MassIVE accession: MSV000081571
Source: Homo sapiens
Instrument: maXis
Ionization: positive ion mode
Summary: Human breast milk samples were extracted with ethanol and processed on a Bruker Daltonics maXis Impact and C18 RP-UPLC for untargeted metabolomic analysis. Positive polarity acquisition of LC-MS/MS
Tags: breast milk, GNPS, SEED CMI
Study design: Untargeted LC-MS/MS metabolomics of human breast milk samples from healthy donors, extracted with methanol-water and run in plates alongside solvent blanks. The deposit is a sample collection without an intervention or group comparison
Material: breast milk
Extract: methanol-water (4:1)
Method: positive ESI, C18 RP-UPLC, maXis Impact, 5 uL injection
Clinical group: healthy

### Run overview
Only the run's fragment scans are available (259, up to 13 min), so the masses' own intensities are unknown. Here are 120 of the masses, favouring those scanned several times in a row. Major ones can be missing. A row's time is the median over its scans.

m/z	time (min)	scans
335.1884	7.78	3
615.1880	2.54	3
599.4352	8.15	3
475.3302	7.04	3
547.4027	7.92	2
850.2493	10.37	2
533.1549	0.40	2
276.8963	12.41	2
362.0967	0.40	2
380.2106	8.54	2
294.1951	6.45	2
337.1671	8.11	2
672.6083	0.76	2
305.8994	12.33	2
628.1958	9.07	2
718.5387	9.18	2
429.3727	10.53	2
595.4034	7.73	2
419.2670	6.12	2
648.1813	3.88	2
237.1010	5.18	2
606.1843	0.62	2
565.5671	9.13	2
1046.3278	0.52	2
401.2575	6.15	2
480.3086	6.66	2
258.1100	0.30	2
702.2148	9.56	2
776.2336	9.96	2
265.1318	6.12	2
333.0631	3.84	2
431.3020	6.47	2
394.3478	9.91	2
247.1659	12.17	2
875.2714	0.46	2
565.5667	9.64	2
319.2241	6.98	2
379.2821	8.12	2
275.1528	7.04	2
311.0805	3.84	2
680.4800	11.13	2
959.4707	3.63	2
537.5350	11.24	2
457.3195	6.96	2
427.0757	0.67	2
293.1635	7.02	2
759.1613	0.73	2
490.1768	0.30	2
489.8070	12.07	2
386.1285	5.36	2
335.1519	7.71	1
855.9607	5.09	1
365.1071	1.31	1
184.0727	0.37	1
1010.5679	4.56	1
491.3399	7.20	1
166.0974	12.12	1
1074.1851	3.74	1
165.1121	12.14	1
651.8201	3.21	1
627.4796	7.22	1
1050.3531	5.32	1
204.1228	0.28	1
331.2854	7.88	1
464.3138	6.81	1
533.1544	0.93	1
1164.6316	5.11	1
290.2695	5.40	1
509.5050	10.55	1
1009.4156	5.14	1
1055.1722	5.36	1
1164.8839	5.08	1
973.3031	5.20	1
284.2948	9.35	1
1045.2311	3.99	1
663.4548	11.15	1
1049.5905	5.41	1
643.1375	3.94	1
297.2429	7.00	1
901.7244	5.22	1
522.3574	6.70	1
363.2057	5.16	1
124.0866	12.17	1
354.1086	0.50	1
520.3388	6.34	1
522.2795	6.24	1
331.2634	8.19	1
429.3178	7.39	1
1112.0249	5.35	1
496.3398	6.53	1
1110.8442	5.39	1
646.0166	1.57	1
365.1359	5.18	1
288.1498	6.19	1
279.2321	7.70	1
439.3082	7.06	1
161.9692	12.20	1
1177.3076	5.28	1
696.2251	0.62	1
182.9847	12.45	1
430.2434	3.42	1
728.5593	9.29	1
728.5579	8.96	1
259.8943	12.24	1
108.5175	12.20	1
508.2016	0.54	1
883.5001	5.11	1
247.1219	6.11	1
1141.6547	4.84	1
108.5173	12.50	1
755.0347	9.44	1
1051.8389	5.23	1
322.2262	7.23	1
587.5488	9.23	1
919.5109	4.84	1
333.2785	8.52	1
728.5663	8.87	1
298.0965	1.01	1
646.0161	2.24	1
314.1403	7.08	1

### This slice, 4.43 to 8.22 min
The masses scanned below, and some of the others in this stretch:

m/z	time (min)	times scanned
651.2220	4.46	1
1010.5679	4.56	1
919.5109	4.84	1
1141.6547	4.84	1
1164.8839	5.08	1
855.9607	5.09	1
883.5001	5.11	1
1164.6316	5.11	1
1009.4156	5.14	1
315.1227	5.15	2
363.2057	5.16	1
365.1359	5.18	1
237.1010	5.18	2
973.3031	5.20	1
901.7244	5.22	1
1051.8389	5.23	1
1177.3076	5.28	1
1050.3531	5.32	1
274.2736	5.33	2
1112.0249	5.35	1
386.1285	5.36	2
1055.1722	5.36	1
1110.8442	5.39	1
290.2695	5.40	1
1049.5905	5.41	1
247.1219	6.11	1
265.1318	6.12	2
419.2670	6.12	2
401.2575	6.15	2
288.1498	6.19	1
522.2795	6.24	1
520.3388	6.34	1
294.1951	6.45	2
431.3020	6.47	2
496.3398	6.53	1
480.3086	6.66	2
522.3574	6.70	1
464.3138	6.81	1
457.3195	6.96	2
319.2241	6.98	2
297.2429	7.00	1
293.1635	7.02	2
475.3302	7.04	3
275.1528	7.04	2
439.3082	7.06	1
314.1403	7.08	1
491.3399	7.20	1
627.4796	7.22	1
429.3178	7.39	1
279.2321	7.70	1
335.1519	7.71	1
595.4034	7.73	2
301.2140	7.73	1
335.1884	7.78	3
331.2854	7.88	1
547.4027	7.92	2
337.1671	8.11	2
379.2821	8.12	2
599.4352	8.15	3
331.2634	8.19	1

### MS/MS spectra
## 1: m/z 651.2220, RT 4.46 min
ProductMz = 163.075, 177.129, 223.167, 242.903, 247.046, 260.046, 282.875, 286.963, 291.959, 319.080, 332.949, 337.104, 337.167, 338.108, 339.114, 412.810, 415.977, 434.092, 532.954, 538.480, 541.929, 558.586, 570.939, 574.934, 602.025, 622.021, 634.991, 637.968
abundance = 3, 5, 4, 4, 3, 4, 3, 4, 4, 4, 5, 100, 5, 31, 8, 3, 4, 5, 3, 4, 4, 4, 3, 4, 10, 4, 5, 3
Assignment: Best ion formula, uncertain: C36H36NaO10+. A better scan would help confirm this.
Peaks:
  m/z 337.104 C18H18NaO5+

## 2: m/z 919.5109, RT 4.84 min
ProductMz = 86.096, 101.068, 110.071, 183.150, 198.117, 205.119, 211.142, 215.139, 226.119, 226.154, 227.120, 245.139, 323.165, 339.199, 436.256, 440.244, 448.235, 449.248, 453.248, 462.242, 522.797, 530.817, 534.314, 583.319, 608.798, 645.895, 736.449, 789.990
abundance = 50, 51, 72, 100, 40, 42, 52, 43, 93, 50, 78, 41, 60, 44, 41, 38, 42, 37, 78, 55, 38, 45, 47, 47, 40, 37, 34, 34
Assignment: Best ion formula, uncertain: C51H67N8O8+. A better scan would help confirm this.
Peaks:
  m/z 86.096 C5H12N+
  m/z 110.071 C5H8N3+
  m/z 215.139 C10H19N2O3+
  m/z 226.119 C10H16N3O3+
  m/z 226.154 C9H18N6O+•
  m/z 323.165 C21H23O3+
  m/z 436.256 C21H34N5O5+
Possible structures for C51H66N8O8 [M+H]+ (probability):
  CCn1c(-c2cnccc2COC)c2c3cc(ccc31)-c1cc(O)cc(c1)CC(NC(=O)C(C(C)C)N(C)C(=O)C1CCN(C(=O)C3CN3C)C1)C(=O)N1CCCC(N1)C(=O)OCC(C)(C)C2: 6%
  CCn1c(-c2cccnc2C(C)OC)c2c3cc(ccc31)-c1cc(O)cc(c1)CC(NC(=O)C(C(C)C)N(C)C(=O)C1CCN(C(=O)C3CN3)C1)C(=O)N1CCCC(N1)C(=O)OCC(C)(C)C2: 5%
  C=NCCC(=O)N1CCC(C(=O)N(C)C(C(=O)NC2Cc3cc(O)cc(c3)-c3ccc4c(c3)c(c(-c3cnccc3COC)n4CC)CC(C)(C)COC(=O)C3CCCN(N3)C2=O)C(C)C)C1: 4%
  CCn1c(-c2cnccc2COC)c2c3cc(ccc31)-c1cc(O)cc(c1)CC(NC(=O)C(C(C)C)N(C)C(=O)C1CCN(C(=O)C3CN3)CC1)C(=O)N1CCCC(N1)C(=O)OCC(C)(C)C2: 4%
  CCn1c(-c2cnccc2COC)c2c3cc(ccc31)-c1cc(O)cc(c1)CC(NC(=O)C(C(C)C)N(C)C(=O)C1CCN(C(=O)N3CC3C)C1)C(=O)N1CCCC(N1)C(=O)OCC(C)(C)C2: 4%
  other: 77%

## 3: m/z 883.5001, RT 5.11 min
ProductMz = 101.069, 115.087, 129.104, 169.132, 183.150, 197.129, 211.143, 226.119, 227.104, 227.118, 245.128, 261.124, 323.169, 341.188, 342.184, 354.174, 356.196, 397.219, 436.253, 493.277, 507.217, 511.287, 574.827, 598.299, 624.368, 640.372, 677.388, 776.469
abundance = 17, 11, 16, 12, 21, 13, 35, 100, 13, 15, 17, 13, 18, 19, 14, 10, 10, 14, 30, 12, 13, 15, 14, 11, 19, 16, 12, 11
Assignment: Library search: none. No formula scored well. Small ions: 115.087 C5H11N2O+.

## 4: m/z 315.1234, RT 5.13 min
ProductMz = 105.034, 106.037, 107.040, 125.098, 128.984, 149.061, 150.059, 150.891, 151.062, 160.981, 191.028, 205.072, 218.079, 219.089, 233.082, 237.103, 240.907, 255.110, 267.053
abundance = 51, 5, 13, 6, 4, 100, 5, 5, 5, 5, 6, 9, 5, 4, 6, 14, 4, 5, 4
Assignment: Composition C18H19O5+; not identified further. A better scan would help confirm this.

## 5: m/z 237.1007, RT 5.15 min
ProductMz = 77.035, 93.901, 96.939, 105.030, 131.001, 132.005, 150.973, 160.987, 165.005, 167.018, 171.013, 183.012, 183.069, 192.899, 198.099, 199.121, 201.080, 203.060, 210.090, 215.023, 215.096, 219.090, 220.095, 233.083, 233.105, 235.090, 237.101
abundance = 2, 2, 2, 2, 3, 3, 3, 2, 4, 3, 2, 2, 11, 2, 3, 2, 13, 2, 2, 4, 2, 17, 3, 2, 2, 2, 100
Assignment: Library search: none. No formula scored well. Neutral losses: H2O to 219.090, HCN to 210.090, 2 H2O to 201.080, 3 H2O to 183.069.

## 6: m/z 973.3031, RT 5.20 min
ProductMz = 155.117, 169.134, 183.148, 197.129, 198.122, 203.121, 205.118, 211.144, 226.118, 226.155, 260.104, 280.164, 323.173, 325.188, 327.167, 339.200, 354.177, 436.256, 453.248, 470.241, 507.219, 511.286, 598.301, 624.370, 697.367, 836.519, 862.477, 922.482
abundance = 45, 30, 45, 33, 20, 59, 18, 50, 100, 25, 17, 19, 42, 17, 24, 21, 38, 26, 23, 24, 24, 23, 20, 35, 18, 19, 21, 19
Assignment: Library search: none. No formula scored well. Small ions: 169.134 C9H17N2O+.

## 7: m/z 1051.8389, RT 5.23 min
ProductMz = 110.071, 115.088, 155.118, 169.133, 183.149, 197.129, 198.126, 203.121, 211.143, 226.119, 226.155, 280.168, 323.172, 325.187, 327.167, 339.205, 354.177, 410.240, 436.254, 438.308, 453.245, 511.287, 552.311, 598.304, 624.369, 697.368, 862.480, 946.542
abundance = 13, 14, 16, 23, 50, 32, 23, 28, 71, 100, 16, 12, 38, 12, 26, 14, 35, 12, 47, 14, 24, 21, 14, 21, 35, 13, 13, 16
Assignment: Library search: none. No formula scored well. Small ions: 110.071 C5H8N3+.

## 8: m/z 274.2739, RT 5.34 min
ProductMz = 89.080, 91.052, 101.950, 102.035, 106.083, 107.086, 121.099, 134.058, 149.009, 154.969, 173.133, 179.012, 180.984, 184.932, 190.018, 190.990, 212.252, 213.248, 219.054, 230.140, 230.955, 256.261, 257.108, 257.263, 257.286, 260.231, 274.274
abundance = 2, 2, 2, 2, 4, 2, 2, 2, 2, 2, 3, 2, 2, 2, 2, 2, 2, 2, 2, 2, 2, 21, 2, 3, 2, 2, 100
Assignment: Best ion formula, uncertain: C16H36NO2+.

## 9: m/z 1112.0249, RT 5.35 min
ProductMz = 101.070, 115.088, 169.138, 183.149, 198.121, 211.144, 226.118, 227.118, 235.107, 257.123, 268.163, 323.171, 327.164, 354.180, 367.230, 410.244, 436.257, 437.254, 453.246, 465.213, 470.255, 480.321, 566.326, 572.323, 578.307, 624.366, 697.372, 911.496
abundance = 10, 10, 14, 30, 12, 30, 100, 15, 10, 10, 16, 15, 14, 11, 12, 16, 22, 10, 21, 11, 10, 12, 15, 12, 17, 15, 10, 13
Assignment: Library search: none. No formula scored well. Small ions: 101.070 C4H9N2O+.

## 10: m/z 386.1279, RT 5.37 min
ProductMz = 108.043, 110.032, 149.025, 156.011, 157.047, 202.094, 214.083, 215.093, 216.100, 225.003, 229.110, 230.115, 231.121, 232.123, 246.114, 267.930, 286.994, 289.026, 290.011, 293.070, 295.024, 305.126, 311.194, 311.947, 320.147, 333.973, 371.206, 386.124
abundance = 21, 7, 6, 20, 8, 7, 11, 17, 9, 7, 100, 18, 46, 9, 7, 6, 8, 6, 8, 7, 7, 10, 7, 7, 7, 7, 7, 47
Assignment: C18H20N5O3S+; most likely C18H19N5O3S as [M+H]+. No structure assigned.
Peaks:
  m/z 108.043 C4H4N4+•
  m/z 156.011 C6H6NO2S+
  m/z 202.094 C6H12N5O3+ (C12H8S lost)
  m/z 215.093 C11H11N4O+ (C7H9NO2S lost)
  m/z 231.121 C15H19S+ (C3HN5O3 lost)
  m/z 293.070 C12H13N4O3S+ (C6H7N lost)
  m/z 386.124 C18H20N5O3S+ precursor
Possible structures for C18H19N5O3S [M+H]+ (probability):
  COc1ccc(C)c(Nc2nccnc2NS(=O)(=O)c2cccc(N)c2)c1: 10%
  Nc1ccc(S(=O)(=O)Nc2nc3ccccc3nc2N2CCOCC2)cc1: 3%
  other: 87%

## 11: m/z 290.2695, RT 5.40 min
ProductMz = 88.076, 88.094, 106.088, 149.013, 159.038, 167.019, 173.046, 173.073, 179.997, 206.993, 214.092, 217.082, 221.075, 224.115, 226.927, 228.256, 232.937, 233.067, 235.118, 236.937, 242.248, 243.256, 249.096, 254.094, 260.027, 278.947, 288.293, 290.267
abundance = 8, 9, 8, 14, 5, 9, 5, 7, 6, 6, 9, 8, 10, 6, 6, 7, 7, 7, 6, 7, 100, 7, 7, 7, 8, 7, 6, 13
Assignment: Best ion formula, uncertain: C16H36NO3+.
Peaks:
  m/z 88.076 C4H10NO+
  m/z 242.248 C15H32NO+ (CH4O2 lost)
  m/z 290.267 C16H36NO3+ precursor

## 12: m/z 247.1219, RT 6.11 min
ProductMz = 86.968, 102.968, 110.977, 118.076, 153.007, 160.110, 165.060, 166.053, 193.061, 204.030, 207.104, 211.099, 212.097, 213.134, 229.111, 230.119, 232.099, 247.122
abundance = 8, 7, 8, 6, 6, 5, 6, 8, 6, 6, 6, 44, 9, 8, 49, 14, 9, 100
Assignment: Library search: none. No formula scored well. Neutral losses: H2O to 229.111, H2S to 213.134.

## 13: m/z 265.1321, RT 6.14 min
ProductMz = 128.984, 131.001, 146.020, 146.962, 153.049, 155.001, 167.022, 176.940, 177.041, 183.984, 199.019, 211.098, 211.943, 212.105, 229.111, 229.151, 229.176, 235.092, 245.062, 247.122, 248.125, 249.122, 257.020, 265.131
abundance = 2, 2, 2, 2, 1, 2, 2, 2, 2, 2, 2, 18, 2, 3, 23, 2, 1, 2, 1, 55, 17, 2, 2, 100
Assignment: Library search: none. No formula scored well. Neutral losses: H2O to 247.122, 2 H2O to 229.111.

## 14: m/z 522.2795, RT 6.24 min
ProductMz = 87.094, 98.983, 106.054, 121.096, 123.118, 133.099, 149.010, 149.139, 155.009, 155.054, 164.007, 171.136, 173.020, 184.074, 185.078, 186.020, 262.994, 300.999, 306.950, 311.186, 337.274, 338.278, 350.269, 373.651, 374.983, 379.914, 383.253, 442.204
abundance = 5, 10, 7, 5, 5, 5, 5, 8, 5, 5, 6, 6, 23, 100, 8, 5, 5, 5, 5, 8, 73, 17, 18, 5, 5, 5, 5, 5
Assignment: Best ion formula, uncertain: C24H45NO9P+. Class: Glycerophospholipids. A better scan would help confirm this.
Peaks:
  m/z 98.983 H4O4P+
  m/z 173.020 C3H10O6P+
  m/z 184.074 C5H15NO4P+
  m/z 262.994 C8H8O8P+
  m/z 311.186 C17H27O5+
  m/z 337.274 C21H37O3+ (C3H8NO6P lost)
  m/z 350.269 C21H36NO3+ (C3H9O6P lost)

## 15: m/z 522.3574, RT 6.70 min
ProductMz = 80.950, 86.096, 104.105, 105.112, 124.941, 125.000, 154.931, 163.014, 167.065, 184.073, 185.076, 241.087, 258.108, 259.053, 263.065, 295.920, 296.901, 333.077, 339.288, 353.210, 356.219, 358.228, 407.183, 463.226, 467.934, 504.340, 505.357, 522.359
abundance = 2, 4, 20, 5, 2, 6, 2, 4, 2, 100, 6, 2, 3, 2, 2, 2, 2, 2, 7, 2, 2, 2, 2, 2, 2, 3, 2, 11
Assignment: Composition C26H53NO7P+; not identified further. A better scan would help confirm this.
Peaks:
  m/z 125.000 C2H6O4P+
  m/z 184.073 C5H15NO4P+
  m/z 339.288 C21H39O3+ (C5H14NO4P lost)
  m/z 522.359 C26H53NO7P+ precursor

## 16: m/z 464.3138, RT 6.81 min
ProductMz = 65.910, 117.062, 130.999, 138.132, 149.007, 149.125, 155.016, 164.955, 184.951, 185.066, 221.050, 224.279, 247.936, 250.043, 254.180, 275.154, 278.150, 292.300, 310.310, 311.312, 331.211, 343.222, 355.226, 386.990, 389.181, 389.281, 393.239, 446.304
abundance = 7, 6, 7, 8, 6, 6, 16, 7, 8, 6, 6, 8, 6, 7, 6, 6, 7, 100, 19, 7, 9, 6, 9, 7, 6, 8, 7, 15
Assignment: Probably LPE O-18:2, C23H46NO6P, as [M+H]+.
Peaks:
  m/z 292.300 C20H38N+ (C3H9O6P lost)
  m/z 310.310 C20H40NO+ (C3H7O5P lost)
  m/z 355.226 C16H36O6P+ (C7H11N lost)
  m/z 389.281 C21H42O4P+ (C2H5NO2 lost)
  m/z 393.239 C19H38O6P+ (C4H9N lost)
  m/z 446.304 C23H45NO5P+ (H2O lost)

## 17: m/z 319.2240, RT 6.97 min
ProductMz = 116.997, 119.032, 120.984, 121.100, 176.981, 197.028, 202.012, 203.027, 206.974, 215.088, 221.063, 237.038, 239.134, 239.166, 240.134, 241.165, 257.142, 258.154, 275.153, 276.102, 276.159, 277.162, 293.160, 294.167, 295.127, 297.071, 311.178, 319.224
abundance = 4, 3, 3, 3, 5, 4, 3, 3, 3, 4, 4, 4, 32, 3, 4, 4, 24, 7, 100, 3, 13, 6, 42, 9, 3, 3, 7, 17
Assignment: Composition C18H32NaO3+; not identified further. This ion alone may not settle the call. Some main peaks are unassigned, so the spectrum may be mixed.

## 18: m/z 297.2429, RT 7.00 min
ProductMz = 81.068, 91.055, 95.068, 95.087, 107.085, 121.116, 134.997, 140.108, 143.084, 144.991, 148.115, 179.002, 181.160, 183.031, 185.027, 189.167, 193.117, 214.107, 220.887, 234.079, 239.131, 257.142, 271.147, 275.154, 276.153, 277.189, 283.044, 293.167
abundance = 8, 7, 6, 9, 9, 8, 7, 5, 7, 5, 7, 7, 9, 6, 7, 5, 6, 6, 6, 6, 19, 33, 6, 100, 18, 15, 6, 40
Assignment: Best ion formula, uncertain: C18H33O3+. A better scan would help confirm this. Some main peaks are unassigned, so the spectrum may be mixed.

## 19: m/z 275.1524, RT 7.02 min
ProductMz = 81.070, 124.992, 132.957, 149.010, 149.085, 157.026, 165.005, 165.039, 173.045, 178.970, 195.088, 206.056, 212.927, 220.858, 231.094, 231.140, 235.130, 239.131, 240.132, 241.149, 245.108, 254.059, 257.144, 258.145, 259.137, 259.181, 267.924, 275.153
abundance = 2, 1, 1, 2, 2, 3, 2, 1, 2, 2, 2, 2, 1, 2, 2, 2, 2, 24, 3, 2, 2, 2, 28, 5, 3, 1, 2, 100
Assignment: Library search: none. No formula scored well. Neutral losses: 2 H2O to 239.131. Small ions: 81.070 C6H9+.

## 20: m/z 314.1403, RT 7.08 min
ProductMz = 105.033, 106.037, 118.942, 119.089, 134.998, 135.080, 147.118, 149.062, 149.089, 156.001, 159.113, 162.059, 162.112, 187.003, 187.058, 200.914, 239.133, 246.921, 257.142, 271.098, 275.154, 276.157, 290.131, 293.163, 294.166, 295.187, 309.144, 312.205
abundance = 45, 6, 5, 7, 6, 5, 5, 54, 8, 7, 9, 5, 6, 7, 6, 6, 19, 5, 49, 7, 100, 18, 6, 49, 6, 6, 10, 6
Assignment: Best ion formula, uncertain: C18H20NO4+. A better scan would help confirm this. Some main peaks are unassigned, so the spectrum may be mixed.

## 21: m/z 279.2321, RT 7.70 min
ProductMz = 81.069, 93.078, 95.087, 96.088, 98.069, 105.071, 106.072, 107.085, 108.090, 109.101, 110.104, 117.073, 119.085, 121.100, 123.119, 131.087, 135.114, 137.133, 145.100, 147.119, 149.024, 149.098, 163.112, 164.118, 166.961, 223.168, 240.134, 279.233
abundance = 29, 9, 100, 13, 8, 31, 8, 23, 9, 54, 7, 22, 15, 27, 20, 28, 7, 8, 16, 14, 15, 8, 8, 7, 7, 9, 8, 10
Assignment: Composition C18H31O2+; not identified further.

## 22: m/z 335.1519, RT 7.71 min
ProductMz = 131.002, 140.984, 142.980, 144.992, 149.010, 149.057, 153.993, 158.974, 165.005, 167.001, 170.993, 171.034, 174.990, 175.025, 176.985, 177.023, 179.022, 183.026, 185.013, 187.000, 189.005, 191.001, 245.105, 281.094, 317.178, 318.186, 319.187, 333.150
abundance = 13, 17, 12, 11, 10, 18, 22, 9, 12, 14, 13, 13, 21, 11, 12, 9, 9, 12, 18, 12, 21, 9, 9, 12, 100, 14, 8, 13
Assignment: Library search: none. No formula scored well.

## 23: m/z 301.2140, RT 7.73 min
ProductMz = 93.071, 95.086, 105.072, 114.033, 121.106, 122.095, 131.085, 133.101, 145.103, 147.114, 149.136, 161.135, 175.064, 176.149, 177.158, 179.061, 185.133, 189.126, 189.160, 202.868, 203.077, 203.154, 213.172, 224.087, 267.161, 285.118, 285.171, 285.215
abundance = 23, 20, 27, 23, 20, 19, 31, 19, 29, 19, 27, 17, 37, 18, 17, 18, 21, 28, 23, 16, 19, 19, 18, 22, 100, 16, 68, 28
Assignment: Best ion formula, uncertain: C18H30NaO2+. A better scan would help confirm this. Some main peaks are unassigned, so the spectrum may be mixed.

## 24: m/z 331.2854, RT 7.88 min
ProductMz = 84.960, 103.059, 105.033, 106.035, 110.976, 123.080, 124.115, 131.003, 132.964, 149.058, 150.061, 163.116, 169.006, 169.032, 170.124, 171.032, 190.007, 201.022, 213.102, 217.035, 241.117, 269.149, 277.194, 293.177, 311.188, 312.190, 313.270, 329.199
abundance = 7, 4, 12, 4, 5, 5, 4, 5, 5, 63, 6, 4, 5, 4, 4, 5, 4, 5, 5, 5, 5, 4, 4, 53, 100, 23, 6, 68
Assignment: Best ion formula, uncertain: C19H39O4+. A better scan would help confirm this. Some main peaks are unassigned, so the spectrum may be mixed.

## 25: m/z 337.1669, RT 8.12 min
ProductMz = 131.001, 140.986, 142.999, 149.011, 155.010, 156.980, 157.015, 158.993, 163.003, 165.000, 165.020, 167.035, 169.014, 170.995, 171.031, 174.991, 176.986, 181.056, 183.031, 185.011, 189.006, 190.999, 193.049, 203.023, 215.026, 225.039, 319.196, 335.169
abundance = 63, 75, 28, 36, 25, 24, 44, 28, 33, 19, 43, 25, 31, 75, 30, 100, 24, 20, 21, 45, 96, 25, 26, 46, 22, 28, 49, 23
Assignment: Likely metal adduct ion.

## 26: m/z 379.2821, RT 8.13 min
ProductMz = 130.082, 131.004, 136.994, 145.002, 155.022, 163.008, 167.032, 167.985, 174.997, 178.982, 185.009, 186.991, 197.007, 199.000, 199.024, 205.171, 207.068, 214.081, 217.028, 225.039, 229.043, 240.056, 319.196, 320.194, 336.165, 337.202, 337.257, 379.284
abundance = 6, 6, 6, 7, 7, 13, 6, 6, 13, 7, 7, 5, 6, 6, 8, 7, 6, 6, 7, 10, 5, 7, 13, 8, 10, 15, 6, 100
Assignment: Composition C21H40NaO4+; not identified further. This ion alone may not settle the call.

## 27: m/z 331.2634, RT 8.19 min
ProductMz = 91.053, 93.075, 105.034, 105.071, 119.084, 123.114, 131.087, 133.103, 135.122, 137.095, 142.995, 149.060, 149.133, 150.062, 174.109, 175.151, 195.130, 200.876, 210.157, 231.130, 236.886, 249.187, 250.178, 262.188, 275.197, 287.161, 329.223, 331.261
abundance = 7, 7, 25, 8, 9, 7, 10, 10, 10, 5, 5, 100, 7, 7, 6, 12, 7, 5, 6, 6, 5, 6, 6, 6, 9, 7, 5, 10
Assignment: Best ion formula, uncertain: C22H35O2+.
Peaks:
  m/z 105.034 C7H5O+
  m/z 149.060 C9H9O2+ (C13H26 lost)
  m/z 149.133 C11H17+ (C11H18O2 lost)
  m/z 331.261 C22H35O2+ precursor

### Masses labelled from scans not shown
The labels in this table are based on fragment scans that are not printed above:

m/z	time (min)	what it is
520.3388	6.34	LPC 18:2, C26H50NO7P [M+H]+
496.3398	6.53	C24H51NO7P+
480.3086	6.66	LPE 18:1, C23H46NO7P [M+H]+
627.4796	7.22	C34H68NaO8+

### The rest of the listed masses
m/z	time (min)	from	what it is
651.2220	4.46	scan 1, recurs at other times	tentatively C36H36NaO10+ (perhaps background, or a peak's tail)
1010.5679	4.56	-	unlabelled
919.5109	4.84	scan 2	tentatively C51H67N8O8+
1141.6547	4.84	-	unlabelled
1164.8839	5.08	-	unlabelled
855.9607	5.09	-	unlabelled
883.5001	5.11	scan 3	unlabelled
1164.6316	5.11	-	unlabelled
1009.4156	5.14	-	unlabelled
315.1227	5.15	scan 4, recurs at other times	probably C18H19O5+ (perhaps background, or a peak's tail)
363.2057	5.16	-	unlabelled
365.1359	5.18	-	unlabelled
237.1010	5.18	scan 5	unlabelled
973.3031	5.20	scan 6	unlabelled
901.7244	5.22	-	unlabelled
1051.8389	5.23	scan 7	unlabelled
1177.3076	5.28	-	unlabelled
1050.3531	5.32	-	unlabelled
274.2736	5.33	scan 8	tentatively C16H36NO2+
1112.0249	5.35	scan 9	unlabelled
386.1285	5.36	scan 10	probably C18H19N5O3S [M+H]+
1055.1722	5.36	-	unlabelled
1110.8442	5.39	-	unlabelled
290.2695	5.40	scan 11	tentatively C16H36NO3+
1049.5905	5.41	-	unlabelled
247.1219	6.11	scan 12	unlabelled
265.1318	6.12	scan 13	unlabelled
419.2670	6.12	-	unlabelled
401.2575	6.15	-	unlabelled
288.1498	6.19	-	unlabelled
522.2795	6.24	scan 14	tentatively C24H45NO9P+
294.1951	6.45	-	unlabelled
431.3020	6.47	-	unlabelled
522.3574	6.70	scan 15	probably C26H53NO7P+
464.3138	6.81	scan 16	likely LPE O-18:2, C23H46NO6P [M+H]+
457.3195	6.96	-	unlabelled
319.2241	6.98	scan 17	probably C18H32NaO3+ (the spectrum may be mixed)
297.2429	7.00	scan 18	tentatively C18H33O3+ (the spectrum may be mixed)
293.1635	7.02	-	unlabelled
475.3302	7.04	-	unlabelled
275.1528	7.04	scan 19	unlabelled
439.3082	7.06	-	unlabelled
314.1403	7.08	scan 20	tentatively C18H20NO4+ (the spectrum may be mixed)
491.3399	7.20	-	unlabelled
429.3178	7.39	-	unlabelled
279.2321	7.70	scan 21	probably C18H31O2+
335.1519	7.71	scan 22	unlabelled
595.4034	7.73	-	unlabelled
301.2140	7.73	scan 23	tentatively C18H30NaO2+ (the spectrum may be mixed)
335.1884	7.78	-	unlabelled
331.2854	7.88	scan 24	tentatively C19H39O4+ (the spectrum may be mixed)
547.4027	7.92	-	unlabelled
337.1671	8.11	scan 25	probably a metal adduct ion
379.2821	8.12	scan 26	probably C21H40NaO4+
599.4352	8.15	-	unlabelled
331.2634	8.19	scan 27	tentatively C22H35O2+